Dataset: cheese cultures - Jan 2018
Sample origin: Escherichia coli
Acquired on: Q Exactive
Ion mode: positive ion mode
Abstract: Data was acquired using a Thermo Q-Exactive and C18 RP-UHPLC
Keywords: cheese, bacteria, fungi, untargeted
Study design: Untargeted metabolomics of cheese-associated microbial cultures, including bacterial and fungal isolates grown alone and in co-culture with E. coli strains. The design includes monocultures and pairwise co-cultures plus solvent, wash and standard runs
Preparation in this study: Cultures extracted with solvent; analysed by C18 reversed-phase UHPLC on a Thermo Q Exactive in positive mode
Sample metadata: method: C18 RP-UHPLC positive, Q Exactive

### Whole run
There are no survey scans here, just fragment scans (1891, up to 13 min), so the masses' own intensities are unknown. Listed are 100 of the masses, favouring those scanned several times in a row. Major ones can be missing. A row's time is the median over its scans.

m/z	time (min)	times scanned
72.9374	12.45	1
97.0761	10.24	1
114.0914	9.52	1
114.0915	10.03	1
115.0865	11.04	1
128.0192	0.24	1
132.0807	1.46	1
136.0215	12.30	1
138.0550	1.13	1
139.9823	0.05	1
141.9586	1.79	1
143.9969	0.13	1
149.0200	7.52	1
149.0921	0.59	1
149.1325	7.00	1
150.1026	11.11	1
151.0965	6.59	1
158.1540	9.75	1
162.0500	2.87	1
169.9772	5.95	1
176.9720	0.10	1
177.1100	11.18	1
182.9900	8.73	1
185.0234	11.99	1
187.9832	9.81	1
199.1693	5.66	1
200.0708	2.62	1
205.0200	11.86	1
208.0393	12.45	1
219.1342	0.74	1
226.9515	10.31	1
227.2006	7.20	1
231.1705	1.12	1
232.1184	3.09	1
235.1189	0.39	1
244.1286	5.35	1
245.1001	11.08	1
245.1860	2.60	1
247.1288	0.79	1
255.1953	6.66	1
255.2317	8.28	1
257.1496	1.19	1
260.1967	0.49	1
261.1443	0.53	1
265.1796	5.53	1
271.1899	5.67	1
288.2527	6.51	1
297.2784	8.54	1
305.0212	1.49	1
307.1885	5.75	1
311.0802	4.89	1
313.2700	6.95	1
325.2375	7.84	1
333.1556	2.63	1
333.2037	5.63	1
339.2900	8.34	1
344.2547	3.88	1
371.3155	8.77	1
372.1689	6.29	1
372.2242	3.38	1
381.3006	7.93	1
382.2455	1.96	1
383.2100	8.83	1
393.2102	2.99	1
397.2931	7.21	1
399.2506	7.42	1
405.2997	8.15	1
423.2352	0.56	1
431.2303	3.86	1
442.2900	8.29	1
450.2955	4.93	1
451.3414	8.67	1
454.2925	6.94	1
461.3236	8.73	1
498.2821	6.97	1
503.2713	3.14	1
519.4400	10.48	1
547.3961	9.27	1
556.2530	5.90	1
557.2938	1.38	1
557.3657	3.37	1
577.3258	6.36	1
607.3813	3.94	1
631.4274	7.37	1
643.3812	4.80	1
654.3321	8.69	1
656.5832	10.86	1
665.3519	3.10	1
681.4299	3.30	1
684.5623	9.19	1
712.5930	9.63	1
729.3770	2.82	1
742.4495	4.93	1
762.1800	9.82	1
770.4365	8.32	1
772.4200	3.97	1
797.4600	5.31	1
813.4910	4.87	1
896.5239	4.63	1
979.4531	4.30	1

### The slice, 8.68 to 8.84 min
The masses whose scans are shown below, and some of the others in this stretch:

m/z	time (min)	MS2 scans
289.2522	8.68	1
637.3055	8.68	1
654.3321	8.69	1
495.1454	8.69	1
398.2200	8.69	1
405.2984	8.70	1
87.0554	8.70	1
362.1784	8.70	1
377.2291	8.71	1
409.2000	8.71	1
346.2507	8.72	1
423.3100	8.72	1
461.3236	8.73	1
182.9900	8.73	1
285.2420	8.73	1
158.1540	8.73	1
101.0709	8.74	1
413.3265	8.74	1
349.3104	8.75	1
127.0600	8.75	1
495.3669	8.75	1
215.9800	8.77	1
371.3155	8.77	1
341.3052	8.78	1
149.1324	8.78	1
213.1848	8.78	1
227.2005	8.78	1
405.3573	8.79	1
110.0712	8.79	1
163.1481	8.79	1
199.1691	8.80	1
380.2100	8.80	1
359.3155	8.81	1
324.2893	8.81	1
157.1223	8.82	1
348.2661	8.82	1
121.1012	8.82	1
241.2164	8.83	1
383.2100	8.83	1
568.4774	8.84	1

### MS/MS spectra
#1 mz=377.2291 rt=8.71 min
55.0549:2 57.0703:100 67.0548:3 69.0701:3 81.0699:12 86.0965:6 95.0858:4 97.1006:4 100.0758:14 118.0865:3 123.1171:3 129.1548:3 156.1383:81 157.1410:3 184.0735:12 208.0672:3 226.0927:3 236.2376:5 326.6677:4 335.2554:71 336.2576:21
Small ions: 156.1383 C9H18NO+, 100.0758 C5H10NO+, 86.0965 C5H12N+, 81.0699 C6H9+, 57.0703 C4H9+.

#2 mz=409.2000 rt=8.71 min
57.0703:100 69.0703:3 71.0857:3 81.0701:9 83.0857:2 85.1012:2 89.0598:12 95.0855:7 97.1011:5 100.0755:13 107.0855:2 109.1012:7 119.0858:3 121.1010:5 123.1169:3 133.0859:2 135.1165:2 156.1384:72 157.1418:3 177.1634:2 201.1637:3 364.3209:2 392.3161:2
Tentatively S-(dibutylcarbamoyldisulfanyl) N,N-dibutylcarbamothioate, CCCCN(CCCC)C(=O)SSSC(=O)N(CCCC)CCCC (C18H36N2O2S3, [M+H]+). A better scan would help confirm this. (p = 0.55).
Chance of each structure for C18H36N2O2S3 [M+H]+:
- S-(dibutylcarbamoyldisulfanyl) N,N-dibutylcarbamothioate, CCCCN(CCCC)C(=O)SSSC(=O)N(CCCC)CCCC (55%)
- none of these (45%)
Peaks:
- 57.0703 C4H9+
- 81.0701 C6H9+
- 95.0855 C7H11+
- 97.1011 C7H13+
- 100.0755 C5H10NO+
- 109.1012 C8H13+
- 121.1010 C9H13+
- 156.1384 C9H18NO+

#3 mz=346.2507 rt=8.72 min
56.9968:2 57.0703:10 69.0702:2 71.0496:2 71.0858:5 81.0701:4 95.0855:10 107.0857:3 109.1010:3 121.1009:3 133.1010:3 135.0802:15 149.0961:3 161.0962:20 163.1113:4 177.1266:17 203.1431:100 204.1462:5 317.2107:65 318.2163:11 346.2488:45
Small ions: 135.0802 C9H11O+, 95.0855 C7H11+, 57.0703 C4H9+. Ranked ion formulas (unconfirmed): C18H37NO3P+ 0.10.

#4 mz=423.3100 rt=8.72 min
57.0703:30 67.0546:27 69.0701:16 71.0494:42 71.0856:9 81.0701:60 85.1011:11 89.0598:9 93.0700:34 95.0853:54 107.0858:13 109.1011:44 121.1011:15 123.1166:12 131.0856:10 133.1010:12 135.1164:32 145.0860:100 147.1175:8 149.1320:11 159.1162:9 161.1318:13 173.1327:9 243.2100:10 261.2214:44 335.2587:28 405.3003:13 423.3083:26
The ion is C25H43O5+. (p = 1.00).
Peaks:
- 57.0703 C4H9+
- 67.0546 C5H7+
- 69.0701 C5H9+
- 71.0494 C4H7O+
- 71.0856 C5H11+
- 81.0701 C6H9+
- 85.1011 C6H13+
- 93.0700 C7H9+
- 95.0853 C7H11+
- 107.0858 C8H11+
- 109.1011 C8H13+
- 121.1011 C9H13+
- 123.1166 C9H15+
- 131.0856 C10H11+
- 133.1010 C10H13+
- 135.1164 C10H15+
- 145.0860 C7H13O3+
- 147.1175 C11H15+
- 149.1320 C11H17+
- 159.1162 C12H15+
- 161.1318 C12H17+
- 173.1327 C13H17+
- 243.2100 C18H27+ loss of C7H16O5
- 261.2214 C18H29O+ loss of C7H14O4
- 335.2587 C21H35O3+ loss of C4H8O2
- 405.3003 C25H41O4+ loss of H2O
- 423.3083 C25H43O5+ precursor

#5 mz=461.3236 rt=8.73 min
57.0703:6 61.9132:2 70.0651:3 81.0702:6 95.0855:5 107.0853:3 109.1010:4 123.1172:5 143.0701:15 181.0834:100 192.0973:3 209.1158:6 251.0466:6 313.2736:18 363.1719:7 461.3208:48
Tentative composition C26H46NaO5+. This ion alone may not settle the call. (p = 0.65).
Peaks:
- 57.0703 C4H9+
- 81.0702 C6H9+
- 95.0855 C7H11+
- 123.1172 C9H15+
- 143.0701 C7H11O3+
- 181.0834 C8H14NaO3+
- 209.1158 C10H18NaO3+
- 313.2736 C19H37O3+ loss of C7H9NaO2
- 461.3208 C26H46NaO5+ precursor

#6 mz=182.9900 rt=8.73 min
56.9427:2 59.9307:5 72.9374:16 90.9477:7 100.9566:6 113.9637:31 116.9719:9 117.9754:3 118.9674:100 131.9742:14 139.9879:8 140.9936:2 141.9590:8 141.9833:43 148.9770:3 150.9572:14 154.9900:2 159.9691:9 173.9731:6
Reads as inorganic or metal-containing ion. (p = 0.80)

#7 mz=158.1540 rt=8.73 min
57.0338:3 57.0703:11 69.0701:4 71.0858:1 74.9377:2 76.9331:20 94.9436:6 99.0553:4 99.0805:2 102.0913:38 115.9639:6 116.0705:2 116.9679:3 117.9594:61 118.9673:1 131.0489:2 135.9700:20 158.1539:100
Tentative composition C9H20NO+.

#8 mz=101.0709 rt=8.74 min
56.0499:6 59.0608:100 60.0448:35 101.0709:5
The ion is C4H9N2O+. (p = 1.00). Likely class: Carboxylic acids and derivatives.
Peaks:
- 56.0499 C3H6N+ loss of CH3NO
- 59.0608 C2H7N2+ loss of C2H2O
- 60.0448 C2H6NO+ loss of C2H3N
- 101.0709 C4H9N2O+ precursor

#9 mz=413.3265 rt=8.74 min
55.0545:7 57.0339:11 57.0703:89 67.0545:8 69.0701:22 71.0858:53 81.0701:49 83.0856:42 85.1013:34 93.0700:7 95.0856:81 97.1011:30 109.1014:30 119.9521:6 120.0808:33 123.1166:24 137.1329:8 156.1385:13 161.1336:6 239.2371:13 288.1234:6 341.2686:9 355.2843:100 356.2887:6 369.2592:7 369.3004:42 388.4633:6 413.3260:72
Small ions: 156.1385 C9H18NO+, 137.1329 C10H17+, 123.1166 C9H15+, 120.0808 C8H10N+, 109.1014 C8H13+, 97.1011 C7H13+, 95.0856 C7H11+, 93.0700 C7H9+, 85.1013 C6H13+, 83.0856 C6H11+, 81.0701 C6H9+, 71.0858 C5H11+, 69.0701 C5H9+, 67.0545 C5H7+, 57.0703 C4H9+, 57.0339 C3H5O+, 55.0545 C4H7+. Often a marker: 120.0808 (phenylalanine immonium); isomers are possible.

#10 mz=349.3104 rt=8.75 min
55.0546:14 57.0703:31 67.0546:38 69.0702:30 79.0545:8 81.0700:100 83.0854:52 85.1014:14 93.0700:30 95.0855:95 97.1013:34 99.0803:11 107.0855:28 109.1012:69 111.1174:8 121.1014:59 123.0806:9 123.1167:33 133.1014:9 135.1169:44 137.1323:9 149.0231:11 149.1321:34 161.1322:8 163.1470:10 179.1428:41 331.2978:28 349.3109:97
The ion is C23H41O2+. (p = 1.00).
Peaks:
- 55.0546 C4H7+
- 57.0703 C4H9+
- 67.0546 C5H7+
- 69.0702 C5H9+
- 79.0545 C6H7+
- 81.0700 C6H9+
- 83.0854 C6H11+
- 85.1014 C6H13+
- 93.0700 C7H9+
- 95.0855 C7H11+
- 97.1013 C7H13+
- 99.0803 C6H11O+
- 107.0855 C8H11+
- 109.1012 C8H13+
- 111.1174 C8H15+
- 121.1014 C9H13+
- 123.0806 C8H11O+
- 123.1167 C9H15+
- 133.1014 C10H13+
- 135.1169 C10H15+
- 137.1323 C10H17+
- 149.1321 C11H17+
- 161.1322 C12H17+ loss of C11H24O2
- 179.1428 C12H19O+ loss of C11H22O
- 349.3109 C23H41O2+ precursor

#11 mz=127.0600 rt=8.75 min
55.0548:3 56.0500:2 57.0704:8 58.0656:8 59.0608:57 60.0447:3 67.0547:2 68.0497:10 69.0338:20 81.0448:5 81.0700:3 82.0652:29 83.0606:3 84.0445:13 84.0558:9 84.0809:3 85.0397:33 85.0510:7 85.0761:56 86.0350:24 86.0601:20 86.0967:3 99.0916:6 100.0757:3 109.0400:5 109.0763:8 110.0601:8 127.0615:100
Small ions: 85.0397 C3H5N2O+, 84.0558 C3H6N3+, 84.0445 C4H6NO+, 81.0448 C4H5N2+, 60.0447 C2H6NO+, 59.0608 C2H7N2+, 58.0656 C3H8N+, 57.0704 C4H9+, 55.0548 C4H7+. Often a marker: 84.0445 (glutamate or glutamine fragment); isomers are possible.

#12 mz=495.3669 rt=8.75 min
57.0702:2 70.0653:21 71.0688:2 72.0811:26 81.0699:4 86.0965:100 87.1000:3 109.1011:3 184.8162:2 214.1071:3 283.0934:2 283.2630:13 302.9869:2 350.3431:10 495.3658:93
Small ions: 86.0965 C5H12N+, 72.0811 C4H10N+, 70.0653 C4H8N+. Often a marker: 86.0965 (leucine or isoleucine immonium), 70.0653 (proline immonium); isomers are possible.

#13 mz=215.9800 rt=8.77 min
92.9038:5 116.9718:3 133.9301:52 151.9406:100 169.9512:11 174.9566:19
Reads as inorganic or metal-containing ion. (p = 0.80)

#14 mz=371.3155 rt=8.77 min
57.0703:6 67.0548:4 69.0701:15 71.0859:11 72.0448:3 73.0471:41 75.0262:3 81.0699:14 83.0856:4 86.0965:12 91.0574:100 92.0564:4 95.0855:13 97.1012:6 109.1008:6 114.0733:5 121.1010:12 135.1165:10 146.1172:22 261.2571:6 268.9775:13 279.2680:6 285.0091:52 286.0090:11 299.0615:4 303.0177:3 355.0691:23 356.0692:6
Small ions: 135.1165 C10H15+, 121.1010 C9H13+, 109.1008 C8H13+, 97.1012 C7H13+, 95.0855 C7H11+, 86.0965 C5H12N+, 81.0699 C6H9+, 71.0859 C5H11+, 69.0701 C5H9+, 57.0703 C4H9+.

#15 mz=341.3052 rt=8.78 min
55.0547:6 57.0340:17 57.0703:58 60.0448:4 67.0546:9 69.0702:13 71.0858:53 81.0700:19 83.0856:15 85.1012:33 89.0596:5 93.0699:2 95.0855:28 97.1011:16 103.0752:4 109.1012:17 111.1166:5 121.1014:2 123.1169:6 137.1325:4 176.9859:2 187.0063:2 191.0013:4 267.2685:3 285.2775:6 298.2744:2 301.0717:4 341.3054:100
The ion is C21H41O3+. (p = 1.00). Likely class: Glycerolipids.
Peaks:
- 55.0547 C4H7+
- 57.0340 C3H5O+
- 57.0703 C4H9+
- 67.0546 C5H7+
- 69.0702 C5H9+
- 71.0858 C5H11+
- 81.0700 C6H9+
- 83.0856 C6H11+
- 85.1012 C6H13+
- 95.0855 C7H11+
- 97.1011 C7H13+
- 103.0752 C5H11O2+
- 109.1012 C8H13+
- 111.1166 C8H15+
- 123.1169 C9H15+
- 137.1325 C10H17+
- 267.2685 C18H35O+ loss of C3H6O2
- 285.2775 C18H37O2+ loss of C3H4O
- 341.3054 C21H41O3+ precursor

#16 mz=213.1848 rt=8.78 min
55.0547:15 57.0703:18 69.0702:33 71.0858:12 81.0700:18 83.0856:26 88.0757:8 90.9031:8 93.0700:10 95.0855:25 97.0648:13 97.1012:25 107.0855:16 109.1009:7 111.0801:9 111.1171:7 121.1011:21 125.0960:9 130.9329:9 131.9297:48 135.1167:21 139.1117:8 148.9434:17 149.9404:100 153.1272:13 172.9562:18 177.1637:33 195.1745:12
The ion is C13H25O2+. (p = 1.00).
Peaks:
- 55.0547 C4H7+ loss of C9H18O2
- 57.0703 C4H9+ loss of C9H16O2
- 69.0702 C5H9+ loss of C8H16O2
- 71.0858 C5H11+ loss of C8H14O2
- 81.0700 C6H9+ loss of C7H16O2
- 83.0856 C6H11+ loss of C7H14O2
- 93.0700 C7H9+
- 95.0855 C7H11+ loss of C6H14O2
- 97.0648 C6H9O+ loss of C7H16O
- 97.1012 C7H13+ loss of C6H12O2
- 107.0855 C8H11+
- 109.1009 C8H13+ loss of C5H12O2
- 111.0801 C7H11O+ loss of C6H14O
- 111.1171 C8H15+ loss of C5H10O2
- 125.0960 C8H13O+ loss of C5H12O
- 135.1167 C10H15+
- 139.1117 C9H15O+ loss of C4H10O
- 153.1272 C10H17O+ loss of C3H8O
- 177.1637 C13H21+ loss of 2 H2O
- 195.1745 C13H23O+ loss of H2O

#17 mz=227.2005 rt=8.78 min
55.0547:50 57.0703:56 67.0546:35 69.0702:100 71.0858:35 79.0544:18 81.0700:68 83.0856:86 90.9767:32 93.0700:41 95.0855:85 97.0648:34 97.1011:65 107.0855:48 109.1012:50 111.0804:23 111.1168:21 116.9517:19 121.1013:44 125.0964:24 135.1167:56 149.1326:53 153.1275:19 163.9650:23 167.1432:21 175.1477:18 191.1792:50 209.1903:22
The ion is C14H27O2+. (p = 1.00).
Peaks:
- 55.0547 C4H7+ loss of C10H20O2
- 57.0703 C4H9+ loss of C10H18O2
- 67.0546 C5H7+ loss of C9H20O2
- 69.0702 C5H9+ loss of C9H18O2
- 71.0858 C5H11+ loss of C9H16O2
- 79.0544 C6H7+
- 81.0700 C6H9+ loss of C8H18O2
- 83.0856 C6H11+ loss of C8H16O2
- 93.0700 C7H9+
- 95.0855 C7H11+ loss of C7H16O2
- 97.0648 C6H9O+ loss of C8H18O
- 97.1011 C7H13+ loss of C7H14O2
- 107.0855 C8H11+
- 109.1012 C8H13+ loss of C6H14O2
- 111.0804 C7H11O+ loss of C7H16O
- 111.1168 C8H15+ loss of C6H12O2
- 121.1013 C9H13+
- 125.0964 C8H13O+ loss of C6H14O
- 149.1326 C11H17+
- 153.1275 C10H17O+ loss of C4H10O
- 167.1432 C11H19O+ loss of C3H8O
- 175.1477 C13H19+
- 191.1792 C14H23+ loss of 2 H2O
- 209.1903 C14H25O+ loss of H2O

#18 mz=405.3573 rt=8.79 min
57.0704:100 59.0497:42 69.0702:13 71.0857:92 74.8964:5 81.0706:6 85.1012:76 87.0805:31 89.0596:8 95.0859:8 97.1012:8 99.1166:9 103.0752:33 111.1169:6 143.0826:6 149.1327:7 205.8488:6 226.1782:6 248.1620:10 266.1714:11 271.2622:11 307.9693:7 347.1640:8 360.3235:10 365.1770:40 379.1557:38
C23H49O5+; most likely C23H48O5 as [M+H]+. No structure assigned. (p = 0.76).
Peaks:
- 57.0704 C4H9+
- 59.0497 C3H7O+
- 69.0702 C5H9+
- 71.0857 C5H11+
- 81.0706 C6H9+
- 85.1012 C6H13+
- 87.0805 C5H11O+
- 95.0859 C7H11+
- 97.1012 C7H13+
- 99.1166 C7H15+
- 103.0752 C5H11O2+
- 111.1169 C8H15+
- 149.1327 C11H17+
- 271.2622 C17H35O2+ loss of C6H14O3

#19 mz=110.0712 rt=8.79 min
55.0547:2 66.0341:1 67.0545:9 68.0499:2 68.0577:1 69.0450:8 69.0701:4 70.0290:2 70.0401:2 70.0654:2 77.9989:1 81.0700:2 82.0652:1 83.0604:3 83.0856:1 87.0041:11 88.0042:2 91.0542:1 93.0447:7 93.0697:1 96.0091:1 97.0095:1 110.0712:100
The ion is C5H8N3+.

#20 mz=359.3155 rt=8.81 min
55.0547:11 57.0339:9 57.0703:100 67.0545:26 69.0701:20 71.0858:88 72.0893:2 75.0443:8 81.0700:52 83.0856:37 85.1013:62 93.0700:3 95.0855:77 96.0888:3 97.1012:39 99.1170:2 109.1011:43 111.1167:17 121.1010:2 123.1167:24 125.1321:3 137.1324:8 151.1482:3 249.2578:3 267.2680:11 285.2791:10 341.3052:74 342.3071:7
[M+H]+ of MG 18:0, C21H42O4; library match, given at the level the spectrum supports. Belongs to monoacylglycerol.
Peaks:
- 55.0547 C4H7+
- 57.0339 C3H5O+
- 57.0703 C4H9+
- 67.0545 C5H7+
- 69.0701 C5H9+
- 71.0858 C5H11+
- 75.0443 C3H7O2+
- 81.0700 C6H9+
- 83.0856 C6H11+
- 85.1013 C6H13+
- 95.0855 C7H11+
- 97.1012 C7H13+
- 99.1170 C7H15+
- 109.1011 C8H13+
- 111.1167 C8H15+
- 121.1010 C9H13+
- 123.1167 C9H15+
- 125.1321 C9H17+
- 137.1324 C10H17+
- 151.1482 C11H19+
- 249.2578 C18H33+
- 267.2680 C18H35O+ loss of C3H8O3
- 285.2791 C18H37O2+ loss of C3H6O2
- 341.3052 C21H41O3+ loss of H2O

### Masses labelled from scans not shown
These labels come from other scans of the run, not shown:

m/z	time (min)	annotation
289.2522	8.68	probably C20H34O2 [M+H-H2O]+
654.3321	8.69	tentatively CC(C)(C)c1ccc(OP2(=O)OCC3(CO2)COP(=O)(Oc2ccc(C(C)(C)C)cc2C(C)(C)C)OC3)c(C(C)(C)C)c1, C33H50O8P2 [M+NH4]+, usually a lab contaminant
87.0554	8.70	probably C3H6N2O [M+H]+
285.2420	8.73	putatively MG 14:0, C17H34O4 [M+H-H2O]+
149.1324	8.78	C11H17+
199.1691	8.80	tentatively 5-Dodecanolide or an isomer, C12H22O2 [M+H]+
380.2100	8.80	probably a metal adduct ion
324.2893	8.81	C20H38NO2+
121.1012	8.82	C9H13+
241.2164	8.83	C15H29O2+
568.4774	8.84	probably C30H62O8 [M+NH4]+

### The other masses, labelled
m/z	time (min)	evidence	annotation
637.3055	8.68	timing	probably [M+H]+ of the molecule that gives 654.3321 (C33H50O8P2), usually a lab contaminant
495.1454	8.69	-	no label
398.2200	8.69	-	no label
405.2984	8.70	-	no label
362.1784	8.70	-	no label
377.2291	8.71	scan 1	no label
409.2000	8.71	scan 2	tentatively S-(dibutylcarbamoyldisulfanyl) N,N-dibutylcarbamothioate, C18H36N2O2S3 [M+H]+, usually a lab contaminant
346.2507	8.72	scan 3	no label
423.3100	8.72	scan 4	C25H43O5+
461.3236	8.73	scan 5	tentatively C26H46NaO5+
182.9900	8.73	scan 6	probably an inorganic or metal-containing ion
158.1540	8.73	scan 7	tentatively C9H20NO+
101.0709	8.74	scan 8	C4H9N2O+
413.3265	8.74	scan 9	no label
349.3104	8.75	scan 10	C23H41O2+
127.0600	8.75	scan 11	no label
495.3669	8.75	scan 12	no label
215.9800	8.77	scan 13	probably an inorganic or metal-containing ion
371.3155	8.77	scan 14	no label
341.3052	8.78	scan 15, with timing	probably [M+H-H2O]+ of the molecule that gives 359.3155 (putatively MG 18:0)
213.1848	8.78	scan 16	C13H25O2+
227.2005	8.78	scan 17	C14H27O2+
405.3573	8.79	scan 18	probably C23H48O5 [M+H]+
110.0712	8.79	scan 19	probably C5H8N3+
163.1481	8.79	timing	probably [M+H-2H2O]+ of the molecule that gives 199.1691 (tentatively 5-Dodecanolide or an isomer)
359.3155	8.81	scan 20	putatively MG 18:0, C21H42O4 [M+H]+
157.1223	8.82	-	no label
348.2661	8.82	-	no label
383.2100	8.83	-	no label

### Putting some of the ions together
- At 8.69 min, 2 masses probably come from one molecule, tentatively CC(C)(C)c1ccc(OP2(=O)OCC3(CO2)COP(=O)(Oc2ccc(C(C)(C)C)cc2C(C)(C)C)OC3)c(C(C)(C)C)c1 (C33H50O8P2), usually a lab contaminant: 654.3321 [M+NH4]+ and 637.3055 [M+H]+.
- At 8.80 min, 2 masses probably come from one molecule, tentatively 5-Dodecanolide or an isomer (C12H22O2): 199.1691 [M+H]+ and 163.1481 [M+H-2H2O]+.
- At 8.81 min, 2 masses probably come from one molecule, putatively MG 18:0 (C21H42O4): 359.3155 [M+H]+ and 341.3052 [M+H-H2O]+.